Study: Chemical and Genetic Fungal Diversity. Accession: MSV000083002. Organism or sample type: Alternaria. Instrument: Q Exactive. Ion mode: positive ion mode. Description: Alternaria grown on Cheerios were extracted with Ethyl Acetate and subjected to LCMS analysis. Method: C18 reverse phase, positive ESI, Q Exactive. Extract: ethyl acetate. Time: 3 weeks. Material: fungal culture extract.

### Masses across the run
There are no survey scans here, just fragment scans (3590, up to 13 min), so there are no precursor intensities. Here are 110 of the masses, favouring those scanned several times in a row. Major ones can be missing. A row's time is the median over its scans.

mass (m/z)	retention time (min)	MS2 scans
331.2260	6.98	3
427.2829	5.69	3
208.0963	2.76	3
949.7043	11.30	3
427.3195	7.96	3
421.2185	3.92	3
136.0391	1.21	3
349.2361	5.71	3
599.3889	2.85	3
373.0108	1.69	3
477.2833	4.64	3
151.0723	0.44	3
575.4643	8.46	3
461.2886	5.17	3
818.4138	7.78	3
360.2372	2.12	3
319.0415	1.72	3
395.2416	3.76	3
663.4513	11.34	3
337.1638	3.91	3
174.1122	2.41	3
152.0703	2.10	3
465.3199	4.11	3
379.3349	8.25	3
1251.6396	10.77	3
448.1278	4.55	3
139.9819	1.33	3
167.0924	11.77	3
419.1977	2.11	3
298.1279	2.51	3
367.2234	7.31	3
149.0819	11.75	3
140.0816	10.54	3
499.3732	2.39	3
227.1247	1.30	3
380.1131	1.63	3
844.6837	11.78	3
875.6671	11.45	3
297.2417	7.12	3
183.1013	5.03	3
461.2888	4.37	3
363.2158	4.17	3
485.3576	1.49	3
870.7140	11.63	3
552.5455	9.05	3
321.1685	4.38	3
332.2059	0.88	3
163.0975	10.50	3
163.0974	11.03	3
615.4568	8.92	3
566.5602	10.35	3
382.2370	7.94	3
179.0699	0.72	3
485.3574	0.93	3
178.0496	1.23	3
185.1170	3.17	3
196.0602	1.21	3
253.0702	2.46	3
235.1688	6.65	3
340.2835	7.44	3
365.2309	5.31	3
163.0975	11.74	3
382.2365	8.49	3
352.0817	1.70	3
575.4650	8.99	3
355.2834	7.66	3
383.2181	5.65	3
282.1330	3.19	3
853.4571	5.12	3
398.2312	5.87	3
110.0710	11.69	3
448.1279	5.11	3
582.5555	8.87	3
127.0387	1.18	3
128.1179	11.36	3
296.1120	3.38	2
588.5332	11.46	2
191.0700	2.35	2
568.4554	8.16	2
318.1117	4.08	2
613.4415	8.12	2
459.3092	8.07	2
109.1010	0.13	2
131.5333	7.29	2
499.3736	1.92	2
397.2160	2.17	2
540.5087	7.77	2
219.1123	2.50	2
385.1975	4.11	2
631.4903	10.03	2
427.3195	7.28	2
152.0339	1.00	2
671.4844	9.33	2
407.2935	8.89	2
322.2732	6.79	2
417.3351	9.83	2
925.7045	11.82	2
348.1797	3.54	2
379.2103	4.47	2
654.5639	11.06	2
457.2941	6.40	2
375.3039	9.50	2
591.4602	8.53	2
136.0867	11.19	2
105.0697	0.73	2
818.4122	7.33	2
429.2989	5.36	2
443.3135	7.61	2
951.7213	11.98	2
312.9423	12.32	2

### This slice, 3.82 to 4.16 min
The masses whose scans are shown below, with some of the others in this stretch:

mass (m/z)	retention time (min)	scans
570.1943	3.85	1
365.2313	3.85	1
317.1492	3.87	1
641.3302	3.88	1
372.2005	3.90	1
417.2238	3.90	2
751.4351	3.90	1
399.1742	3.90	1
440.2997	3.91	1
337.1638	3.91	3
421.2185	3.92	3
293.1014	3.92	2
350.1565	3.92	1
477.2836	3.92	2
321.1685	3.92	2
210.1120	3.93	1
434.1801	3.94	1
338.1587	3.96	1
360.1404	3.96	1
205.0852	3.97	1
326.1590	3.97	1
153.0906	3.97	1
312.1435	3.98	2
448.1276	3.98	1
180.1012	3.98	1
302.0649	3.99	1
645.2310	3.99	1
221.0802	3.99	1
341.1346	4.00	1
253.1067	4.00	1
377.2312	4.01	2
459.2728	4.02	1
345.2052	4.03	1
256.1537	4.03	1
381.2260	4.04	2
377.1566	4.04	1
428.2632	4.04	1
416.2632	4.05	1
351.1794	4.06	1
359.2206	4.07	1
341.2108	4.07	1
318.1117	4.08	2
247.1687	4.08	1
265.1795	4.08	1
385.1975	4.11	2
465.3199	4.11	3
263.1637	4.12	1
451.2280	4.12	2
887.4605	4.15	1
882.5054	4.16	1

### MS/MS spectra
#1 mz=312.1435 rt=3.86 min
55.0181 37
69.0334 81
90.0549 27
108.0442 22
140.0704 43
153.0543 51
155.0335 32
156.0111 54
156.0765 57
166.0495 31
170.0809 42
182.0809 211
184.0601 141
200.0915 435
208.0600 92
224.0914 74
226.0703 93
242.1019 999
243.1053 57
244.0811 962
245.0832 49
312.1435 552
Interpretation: Ion formula C15H22NO6+; adduct and structure open.
Peak formulas, by exact mass: m/z 312.1435 C15H22NO6+ (precursor); m/z 244.0811 C10H14NO6+; m/z 242.1019 C11H16NO5+; m/z 226.0703 C10H12NO5+; m/z 224.0914 C11H14NO4+; m/z 208.0600 C10H10NO4+; m/z 200.0915 C9H14NO4+; m/z 184.0601 C8H10NO4+; m/z 182.0809 C9H12NO3+; m/z 170.0809 C8H12NO3+; m/z 153.0543 C8H9O3+; m/z 140.0704 C7H10NO2+; m/z 69.0334 C4H5O+

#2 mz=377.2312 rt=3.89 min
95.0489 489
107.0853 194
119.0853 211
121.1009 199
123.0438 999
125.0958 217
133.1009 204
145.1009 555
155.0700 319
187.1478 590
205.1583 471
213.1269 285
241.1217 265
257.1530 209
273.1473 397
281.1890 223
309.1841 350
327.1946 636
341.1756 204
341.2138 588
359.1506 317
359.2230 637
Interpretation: Ion formula C22H33O5+; adduct and structure open. Class: Prenol lipids.
Peak formulas, by exact mass: m/z 327.1946 C21H27O3+; m/z 309.1841 C21H25O2+; m/z 281.1890 C20H25O+; m/z 273.1473 C17H21O3+; m/z 257.1530 C17H21O2+; m/z 213.1269 C15H17O+; m/z 205.1583 C14H21O+; m/z 187.1478 C14H19+; m/z 155.0700 C8H11O3+; m/z 145.1009 C11H13+; m/z 133.1009 C10H13+; m/z 125.0958 C8H13O+; m/z 123.0438 C7H7O2+; m/z 119.0853 C9H11+; m/z 107.0853 C8H11+; m/z 95.0489 C6H7O+

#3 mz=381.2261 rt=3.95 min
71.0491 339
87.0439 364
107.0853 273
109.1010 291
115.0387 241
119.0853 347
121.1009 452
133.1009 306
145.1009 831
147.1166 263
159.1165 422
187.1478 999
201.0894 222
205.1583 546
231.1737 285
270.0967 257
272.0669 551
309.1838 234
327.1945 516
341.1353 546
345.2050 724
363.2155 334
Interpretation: Ion formula C21H33O6+; adduct and structure open. Class: Prenol lipids.
Peak formulas, by exact mass: m/z 363.2155 C21H31O5+; m/z 345.2050 C21H29O4+; m/z 327.1945 C21H27O3+; m/z 309.1838 C21H25O2+; m/z 231.1737 C16H23O+; m/z 205.1583 C14H21O+; m/z 187.1478 C14H19+; m/z 159.1165 C12H15+; m/z 147.1166 C11H15+; m/z 145.1009 C11H13+; m/z 133.1009 C10H13+; m/z 119.0853 C9H11+; m/z 115.0387 C5H7O3+; m/z 109.1010 C8H13+; m/z 107.0853 C8H11+; m/z 87.0439 C4H7O2+; m/z 71.0491 C4H7O+

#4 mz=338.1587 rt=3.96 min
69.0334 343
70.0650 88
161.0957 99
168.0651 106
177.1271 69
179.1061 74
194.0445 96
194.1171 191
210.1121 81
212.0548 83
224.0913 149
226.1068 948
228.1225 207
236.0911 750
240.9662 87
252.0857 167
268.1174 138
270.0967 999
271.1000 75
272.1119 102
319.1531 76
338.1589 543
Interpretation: Likely formula C17H23NO6 ([M+H]+, ion C17H24NO6+).
Peak formulas, by exact mass: m/z 338.1589 C17H24NO6+ (precursor); m/z 272.1119 C12H18NO6+; m/z 270.0967 C12H16NO6+; m/z 268.1174 C13H18NO5+; m/z 252.0857 C12H14NO5+; m/z 236.0911 C12H14NO4+; m/z 228.1225 C11H18NO4+; m/z 226.1068 C11H16NO4+; m/z 224.0913 C11H14NO4+; m/z 212.0548 C9H10NO5+; m/z 210.1121 C11H16NO3+; m/z 194.1171 C11H16NO2+; m/z 194.0445 C9H8NO4+; m/z 179.1061 C11H15O2+; m/z 177.1271 C12H17O+; m/z 168.0651 C8H10NO3+; m/z 161.0957 C11H13O+; m/z 70.0650 C4H8N+; m/z 69.0334 C4H5O+

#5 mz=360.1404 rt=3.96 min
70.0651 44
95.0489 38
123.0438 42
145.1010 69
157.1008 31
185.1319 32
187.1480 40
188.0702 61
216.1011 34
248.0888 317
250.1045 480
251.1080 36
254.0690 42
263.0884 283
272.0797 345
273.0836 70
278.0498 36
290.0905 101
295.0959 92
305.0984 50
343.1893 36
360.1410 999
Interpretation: Comes out with scan 4, and the two masses fit one molecule, C17H23NO6, as [M+H]+ there and [M+Na]+ here. From this scan alone: Low-mass fragments fit 157.1008 C12H13+, 145.1010 C11H13+, 123.0438 C7H7O2+, 95.0489 C6H7O+, 70.0651 C4H8N+.

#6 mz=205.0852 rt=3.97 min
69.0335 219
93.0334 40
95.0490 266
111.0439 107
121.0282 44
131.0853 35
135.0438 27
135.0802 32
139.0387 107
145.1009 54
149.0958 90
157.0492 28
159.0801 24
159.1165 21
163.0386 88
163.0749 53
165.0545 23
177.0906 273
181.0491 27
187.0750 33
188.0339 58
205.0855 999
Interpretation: Ion formula C12H13O3+; adduct and structure open.
Peak formulas, by exact mass: m/z 205.0855 C12H13O3+ (precursor); m/z 187.0750 C12H11O2+; m/z 177.0906 C11H13O2+; m/z 165.0545 C9H9O3+; m/z 163.0749 C10H11O2+; m/z 163.0386 C9H7O3+; m/z 159.0801 C11H11O+; m/z 149.0958 C10H13O+; m/z 139.0387 C7H7O3+; m/z 135.0802 C9H11O+; m/z 135.0438 C8H7O2+; m/z 131.0853 C10H11+; m/z 121.0282 C7H5O2+; m/z 111.0439 C6H7O2+; m/z 95.0490 C6H7O+; m/z 93.0334 C6H5O+; m/z 69.0335 C4H5O+

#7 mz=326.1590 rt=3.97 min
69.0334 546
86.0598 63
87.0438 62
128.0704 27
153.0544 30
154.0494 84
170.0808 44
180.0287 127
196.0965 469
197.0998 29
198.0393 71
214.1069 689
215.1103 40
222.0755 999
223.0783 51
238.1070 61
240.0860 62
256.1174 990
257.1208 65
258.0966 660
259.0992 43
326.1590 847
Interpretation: Likely formula C16H23NO6 ([M+H]+, ion C16H24NO6+).
Peak formulas, by exact mass: m/z 326.1590 C16H24NO6+ (precursor); m/z 258.0966 C11H16NO6+; m/z 256.1174 C12H18NO5+; m/z 240.0860 C11H14NO5+; m/z 238.1070 C12H16NO4+; m/z 222.0755 C11H12NO4+; m/z 214.1069 C10H16NO4+; m/z 198.0393 C8H8NO5+; m/z 196.0965 C10H14NO3+; m/z 180.0287 C8H6NO4+; m/z 170.0808 C8H12NO3+; m/z 154.0494 C7H8NO3+; m/z 87.0438 C4H7O2+; m/z 86.0598 C4H8NO+; m/z 69.0334 C4H5O+

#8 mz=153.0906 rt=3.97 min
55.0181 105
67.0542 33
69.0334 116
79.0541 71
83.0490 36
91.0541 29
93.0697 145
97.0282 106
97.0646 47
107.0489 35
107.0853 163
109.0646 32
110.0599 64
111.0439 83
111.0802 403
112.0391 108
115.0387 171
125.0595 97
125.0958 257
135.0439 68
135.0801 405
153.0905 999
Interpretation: Ion formula C9H13O2+; adduct and structure open.
Peak formulas, by exact mass: m/z 153.0905 C9H13O2+ (precursor); m/z 135.0801 C9H11O+; m/z 125.0958 C8H13O+; m/z 125.0595 C7H9O2+; m/z 111.0802 C7H11O+; m/z 111.0439 C6H7O2+; m/z 109.0646 C7H9O+; m/z 107.0853 C8H11+; m/z 107.0489 C7H7O+; m/z 97.0646 C6H9O+; m/z 97.0282 C5H5O2+; m/z 93.0697 C7H9+; m/z 91.0541 C7H7+; m/z 83.0490 C5H7O+; m/z 79.0541 C6H7+; m/z 69.0334 C4H5O+; m/z 67.0542 C5H7+; m/z 55.0181 C3H3O+

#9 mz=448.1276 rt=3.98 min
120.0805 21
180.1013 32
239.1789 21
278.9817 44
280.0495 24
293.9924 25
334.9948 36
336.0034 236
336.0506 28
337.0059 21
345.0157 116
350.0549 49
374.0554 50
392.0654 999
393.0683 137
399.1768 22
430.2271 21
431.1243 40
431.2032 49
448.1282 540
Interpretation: Likely metal adduct ion.

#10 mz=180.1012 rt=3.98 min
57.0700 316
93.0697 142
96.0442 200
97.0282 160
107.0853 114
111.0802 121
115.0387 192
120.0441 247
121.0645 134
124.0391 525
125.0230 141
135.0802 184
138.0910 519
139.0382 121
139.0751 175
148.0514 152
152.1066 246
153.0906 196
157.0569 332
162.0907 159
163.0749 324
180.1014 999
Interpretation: Best ion formula, uncertain: C10H14NO2+.
Peak formulas, by exact mass: m/z 180.1014 C10H14NO2+ (precursor); m/z 163.0749 C10H11O2+; m/z 162.0907 C10H12NO+; m/z 153.0906 C9H13O2+; m/z 152.1066 C9H14NO+; m/z 148.0514 C9H8O2+•; m/z 139.0751 C8H11O2+; m/z 138.0910 C8H12NO+; m/z 135.0802 C9H11O+; m/z 124.0391 C6H6NO2+; m/z 121.0645 C8H9O+; m/z 120.0441 C7H6NO+; m/z 111.0802 C7H11O+; m/z 107.0853 C8H11+; m/z 97.0282 C5H5O2+; m/z 96.0442 C5H6NO+; m/z 93.0697 C7H9+; m/z 57.0700 C4H9+

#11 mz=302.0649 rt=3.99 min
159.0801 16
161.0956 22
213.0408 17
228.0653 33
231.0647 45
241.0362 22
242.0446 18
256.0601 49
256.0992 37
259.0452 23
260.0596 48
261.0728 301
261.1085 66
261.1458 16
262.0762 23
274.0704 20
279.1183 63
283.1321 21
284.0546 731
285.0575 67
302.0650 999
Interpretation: Likely formula C15H11NO6 ([M+H]+, ion C15H12NO6+). A better scan would help confirm this.
Peak formulas, by exact mass: m/z 302.0650 C15H12NO6+ (precursor); m/z 284.0546 C15H10NO5+; m/z 256.0601 C14H10NO4+; m/z 231.0647 C13H11O4+; m/z 228.0653 C13H10NO3+

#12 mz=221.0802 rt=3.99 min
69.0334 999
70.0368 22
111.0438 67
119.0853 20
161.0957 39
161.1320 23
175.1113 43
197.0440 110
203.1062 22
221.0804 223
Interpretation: Ion formula C12H13O4+; adduct and structure open.
Peak formulas, by exact mass: m/z 221.0804 C12H13O4+ (precursor); m/z 111.0438 C6H7O2+; m/z 69.0334 C4H5O+

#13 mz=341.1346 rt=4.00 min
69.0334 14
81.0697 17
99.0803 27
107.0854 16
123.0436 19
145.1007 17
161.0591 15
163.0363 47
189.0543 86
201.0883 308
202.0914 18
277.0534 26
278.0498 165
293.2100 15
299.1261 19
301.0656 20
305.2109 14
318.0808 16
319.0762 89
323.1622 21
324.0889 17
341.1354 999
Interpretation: Likely formula C18H22O5 ([M+Na]+, ion C18H22NaO5+). Another ion of the same compound would help confirm this.
Peak formulas, by exact mass: m/z 341.1354 C18H22NaO5+ (precursor); m/z 201.0883 C11H14NaO2+; m/z 189.0543 C11H9O3+; m/z 163.0363 C7H8NaO3+; m/z 161.0591 C10H9O2+; m/z 145.1007 C11H13+; m/z 123.0436 C7H7O2+; m/z 107.0854 C8H11+; m/z 99.0803 C6H11O+; m/z 81.0697 C6H9+; m/z 69.0334 C4H5O+

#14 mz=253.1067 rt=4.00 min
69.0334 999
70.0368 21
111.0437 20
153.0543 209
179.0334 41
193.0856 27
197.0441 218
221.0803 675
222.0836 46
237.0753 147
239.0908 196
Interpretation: Likely formula C13H16O5 ([M+H]+, ion C13H17O5+).
Peak formulas, by exact mass: m/z 239.0908 C12H15O5+; m/z 237.0753 C12H13O5+; m/z 221.0803 C12H13O4+; m/z 197.0441 C9H9O5+; m/z 179.0334 C9H7O4+; m/z 153.0543 C8H9O3+; m/z 69.0334 C4H5O+

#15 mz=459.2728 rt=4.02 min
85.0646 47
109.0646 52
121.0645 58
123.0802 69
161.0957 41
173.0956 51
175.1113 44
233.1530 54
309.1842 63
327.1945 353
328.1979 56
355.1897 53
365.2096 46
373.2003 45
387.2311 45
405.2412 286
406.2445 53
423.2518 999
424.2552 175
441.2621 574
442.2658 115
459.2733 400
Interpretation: Ion formula C27H39O6+; adduct and structure open. Class: Steroids and steroid derivatives.
Peak formulas, by exact mass: m/z 459.2733 C27H39O6+ (precursor); m/z 441.2621 C27H37O5+; m/z 423.2518 C27H35O4+; m/z 405.2412 C27H33O3+; m/z 387.2311 C27H31O2+; m/z 373.2003 C22H29O5+; m/z 365.2096 C24H29O3+; m/z 355.1897 C22H27O4+; m/z 327.1945 C21H27O3+; m/z 309.1842 C21H25O2+; m/z 233.1530 C15H21O2+; m/z 175.1113 C12H15O+; m/z 173.0956 C12H13O+; m/z 161.0957 C11H13O+; m/z 123.0802 C8H11O+; m/z 121.0645 C8H9O+; m/z 109.0646 C7H9O+; m/z 85.0646 C5H9O+

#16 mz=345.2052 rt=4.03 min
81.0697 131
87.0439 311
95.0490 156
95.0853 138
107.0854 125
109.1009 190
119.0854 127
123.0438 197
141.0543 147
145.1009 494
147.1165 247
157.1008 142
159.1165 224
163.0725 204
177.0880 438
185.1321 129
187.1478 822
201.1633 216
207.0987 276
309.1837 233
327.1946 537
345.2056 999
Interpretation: Ion formula C21H29O4+; adduct and structure open.
Peak formulas, by exact mass: m/z 345.2056 C21H29O4+ (precursor); m/z 327.1946 C21H27O3+; m/z 309.1837 C21H25O2+; m/z 201.1633 C15H21+; m/z 187.1478 C14H19+; m/z 185.1321 C14H17+; m/z 159.1165 C12H15+; m/z 157.1008 C12H13+; m/z 147.1165 C11H15+; m/z 145.1009 C11H13+; m/z 141.0543 C7H9O3+; m/z 123.0438 C7H7O2+; m/z 119.0854 C9H11+; m/z 109.1009 C8H13+; m/z 107.0854 C8H11+; m/z 95.0853 C7H11+; m/z 95.0490 C6H7O+; m/z 87.0439 C4H7O2+; m/z 81.0697 C6H9+

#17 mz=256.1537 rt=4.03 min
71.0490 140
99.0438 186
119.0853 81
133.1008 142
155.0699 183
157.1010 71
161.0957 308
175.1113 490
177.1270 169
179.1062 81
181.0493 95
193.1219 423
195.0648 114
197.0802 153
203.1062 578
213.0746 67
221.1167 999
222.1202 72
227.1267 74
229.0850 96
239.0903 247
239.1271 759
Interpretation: Likely formula C13H18O4 ([M+NH4]+, ion C13H22NO4+).
Peak formulas, by exact mass: m/z 239.1271 C13H19O4+; m/z 227.1267 C12H19O4+; m/z 221.1167 C13H17O3+; m/z 203.1062 C13H15O2+; m/z 197.0802 C10H13O4+; m/z 193.1219 C12H17O2+; m/z 179.1062 C11H15O2+; m/z 177.1270 C12H17O+; m/z 175.1113 C12H15O+; m/z 161.0957 C11H13O+; m/z 157.1010 C12H13+; m/z 155.0699 C8H11O3+; m/z 133.1008 C10H13+; m/z 119.0853 C9H11+; m/z 99.0438 C5H7O2+; m/z 71.0490 C4H7O+

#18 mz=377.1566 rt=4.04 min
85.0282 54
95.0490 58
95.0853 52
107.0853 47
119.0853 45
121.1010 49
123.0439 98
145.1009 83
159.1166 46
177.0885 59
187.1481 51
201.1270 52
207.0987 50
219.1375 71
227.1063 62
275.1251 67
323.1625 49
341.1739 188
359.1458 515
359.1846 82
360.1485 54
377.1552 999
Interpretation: Likely formula C18H26O7 ([M+Na]+, ion C18H26NaO7+).
Peak formulas, by exact mass: m/z 377.1552 C18H26NaO7+ (precursor); m/z 359.1458 C18H24NaO6+; m/z 275.1251 C14H20NaO4+; m/z 227.1063 C15H15O2+; m/z 219.1375 C14H19O2+; m/z 207.0987 C10H16NaO3+; m/z 201.1270 C14H17O+; m/z 187.1481 C14H19+; m/z 177.0885 C9H14NaO2+; m/z 159.1166 C12H15+; m/z 145.1009 C11H13+; m/z 123.0439 C7H7O2+; m/z 119.0853 C9H11+; m/z 107.0853 C8H11+; m/z 95.0853 C7H11+; m/z 95.0490 C6H7O+; m/z 85.0282 C4H5O2+

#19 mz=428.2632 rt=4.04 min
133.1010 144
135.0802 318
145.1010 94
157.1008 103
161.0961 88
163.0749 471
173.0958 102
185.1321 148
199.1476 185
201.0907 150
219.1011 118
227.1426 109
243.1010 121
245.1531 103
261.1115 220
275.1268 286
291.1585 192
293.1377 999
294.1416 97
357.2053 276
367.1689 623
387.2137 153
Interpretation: Best ion formula, uncertain: C22H38NO7+. Some main peaks are unassigned, so the spectrum may be mixed.

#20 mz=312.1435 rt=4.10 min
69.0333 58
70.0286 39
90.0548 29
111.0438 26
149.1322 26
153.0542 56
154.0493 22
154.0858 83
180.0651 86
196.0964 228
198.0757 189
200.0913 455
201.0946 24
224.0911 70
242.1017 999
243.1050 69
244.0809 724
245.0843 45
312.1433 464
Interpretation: Ion formula C15H22NO6+; adduct and structure open.
Peak formulas, by exact mass: m/z 312.1433 C15H22NO6+ (precursor); m/z 244.0809 C10H14NO6+; m/z 242.1017 C11H16NO5+; m/z 224.0911 C11H14NO4+; m/z 200.0913 C9H14NO4+; m/z 198.0757 C9H12NO4+; m/z 196.0964 C10H14NO3+; m/z 180.0651 C9H10NO3+; m/z 154.0858 C8H12NO2+; m/z 153.0542 C8H9O3+; m/z 69.0333 C4H5O+

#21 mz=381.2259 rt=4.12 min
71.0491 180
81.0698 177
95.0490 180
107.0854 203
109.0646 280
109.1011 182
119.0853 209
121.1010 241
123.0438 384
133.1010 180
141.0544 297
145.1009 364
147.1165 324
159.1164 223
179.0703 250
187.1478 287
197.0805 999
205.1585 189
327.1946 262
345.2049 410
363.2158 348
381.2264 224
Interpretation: Ion formula C21H33O6+; adduct and structure open.
Peak formulas, by exact mass: m/z 381.2264 C21H33O6+ (precursor); m/z 363.2158 C21H31O5+; m/z 345.2049 C21H29O4+; m/z 327.1946 C21H27O3+; m/z 205.1585 C14H21O+; m/z 197.0805 C10H13O4+; m/z 187.1478 C14H19+; m/z 179.0703 C10H11O3+; m/z 159.1164 C12H15+; m/z 147.1165 C11H15+; m/z 145.1009 C11H13+; m/z 141.0544 C7H9O3+; m/z 133.1010 C10H13+; m/z 123.0438 C7H7O2+; m/z 119.0853 C9H11+; m/z 109.1011 C8H13+; m/z 109.0646 C7H9O+; m/z 107.0854 C8H11+; m/z 95.0490 C6H7O+; m/z 81.0698 C6H9+; m/z 71.0491 C4H7O+

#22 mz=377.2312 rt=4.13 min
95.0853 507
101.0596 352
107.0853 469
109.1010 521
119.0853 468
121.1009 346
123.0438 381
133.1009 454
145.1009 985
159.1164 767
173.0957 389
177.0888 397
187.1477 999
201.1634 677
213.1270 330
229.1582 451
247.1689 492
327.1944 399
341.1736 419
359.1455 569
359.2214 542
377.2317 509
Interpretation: Ion formula C22H33O5+; adduct and structure open.
Peak formulas, by exact mass: m/z 377.2317 C22H33O5+ (precursor); m/z 359.2214 C22H31O4+; m/z 327.1944 C21H27O3+; m/z 247.1689 C16H23O2+; m/z 229.1582 C16H21O+; m/z 213.1270 C15H17O+; m/z 201.1634 C15H21+; m/z 187.1477 C14H19+; m/z 173.0957 C12H13O+; m/z 159.1164 C12H15+; m/z 145.1009 C11H13+; m/z 133.1009 C10H13+; m/z 123.0438 C7H7O2+; m/z 119.0853 C9H11+; m/z 109.1010 C8H13+; m/z 107.0853 C8H11+; m/z 101.0596 C5H9O2+; m/z 95.0853 C7H11+

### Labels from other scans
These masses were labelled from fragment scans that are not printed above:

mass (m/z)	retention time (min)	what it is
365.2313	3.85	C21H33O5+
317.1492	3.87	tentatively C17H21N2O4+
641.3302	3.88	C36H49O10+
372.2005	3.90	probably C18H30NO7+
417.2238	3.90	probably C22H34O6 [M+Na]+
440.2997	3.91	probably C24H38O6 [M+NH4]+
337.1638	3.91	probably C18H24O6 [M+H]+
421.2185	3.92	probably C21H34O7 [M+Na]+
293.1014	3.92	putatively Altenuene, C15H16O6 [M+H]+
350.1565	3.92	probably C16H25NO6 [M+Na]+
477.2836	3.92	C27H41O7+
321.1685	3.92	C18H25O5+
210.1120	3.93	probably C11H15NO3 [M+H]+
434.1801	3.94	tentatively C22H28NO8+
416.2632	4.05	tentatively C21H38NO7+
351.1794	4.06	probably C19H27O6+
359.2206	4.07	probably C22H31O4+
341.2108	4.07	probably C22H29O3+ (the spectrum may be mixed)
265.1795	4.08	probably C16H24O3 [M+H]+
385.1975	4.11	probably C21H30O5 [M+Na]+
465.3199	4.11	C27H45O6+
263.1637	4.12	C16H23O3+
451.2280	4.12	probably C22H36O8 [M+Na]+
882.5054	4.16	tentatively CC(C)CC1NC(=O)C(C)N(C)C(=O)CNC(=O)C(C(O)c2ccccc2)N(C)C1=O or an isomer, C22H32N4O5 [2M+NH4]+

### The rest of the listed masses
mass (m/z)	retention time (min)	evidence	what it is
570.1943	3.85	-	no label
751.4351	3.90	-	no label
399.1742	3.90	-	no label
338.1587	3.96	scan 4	probably C17H23NO6 [M+H]+
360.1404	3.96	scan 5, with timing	probably [M+Na]+ of the molecule that gives 338.1587 (C17H23NO6)
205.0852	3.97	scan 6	C12H13O3+
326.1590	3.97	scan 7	probably C16H23NO6 [M+H]+
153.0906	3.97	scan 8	C9H13O2+
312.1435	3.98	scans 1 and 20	C15H22NO6+
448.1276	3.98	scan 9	probably a metal adduct ion
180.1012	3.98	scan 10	tentatively C10H14NO2+
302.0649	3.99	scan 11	probably C15H11NO6 [M+H]+
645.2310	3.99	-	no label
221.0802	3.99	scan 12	C12H13O4+
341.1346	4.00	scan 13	probably C18H22O5 [M+Na]+
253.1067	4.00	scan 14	probably C13H16O5 [M+H]+
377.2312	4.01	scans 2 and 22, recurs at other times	C22H33O5+ (perhaps background, or a peak's tail)
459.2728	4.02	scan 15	C27H39O6+
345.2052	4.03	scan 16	C21H29O4+
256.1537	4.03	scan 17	probably C13H18O4 [M+NH4]+
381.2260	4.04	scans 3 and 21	C21H33O6+
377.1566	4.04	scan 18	probably C18H26O7 [M+Na]+
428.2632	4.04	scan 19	tentatively C22H38NO7+ (the spectrum may be mixed)
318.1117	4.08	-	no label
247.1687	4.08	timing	probably [M+H-H2O]+ of the molecule that gives 265.1795 (C16H24O3)
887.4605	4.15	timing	probably [2M+Na]+ of the molecule that gives 882.5054 (C22H32N4O5)

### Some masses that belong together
- At 3.96 min, 2 masses probably come from one molecule, C17H23NO6: 338.1587 [M+H]+ and 360.1404 [M+Na]+.
- At 4.08 min, 2 masses probably come from one molecule, C16H24O3: 265.1795 [M+H]+ and 247.1687 [M+H-H2O]+.
- At 4.16 min, 2 masses probably come from one molecule, tentatively CC(C)CC1NC(=O)C(C)N(C)C(=O)CNC(=O)C(C(O)c2ccccc2)N(C)C1=O or an isomer (C22H32N4O5): 882.5054 [2M+NH4]+ and 887.4605 [2M+Na]+.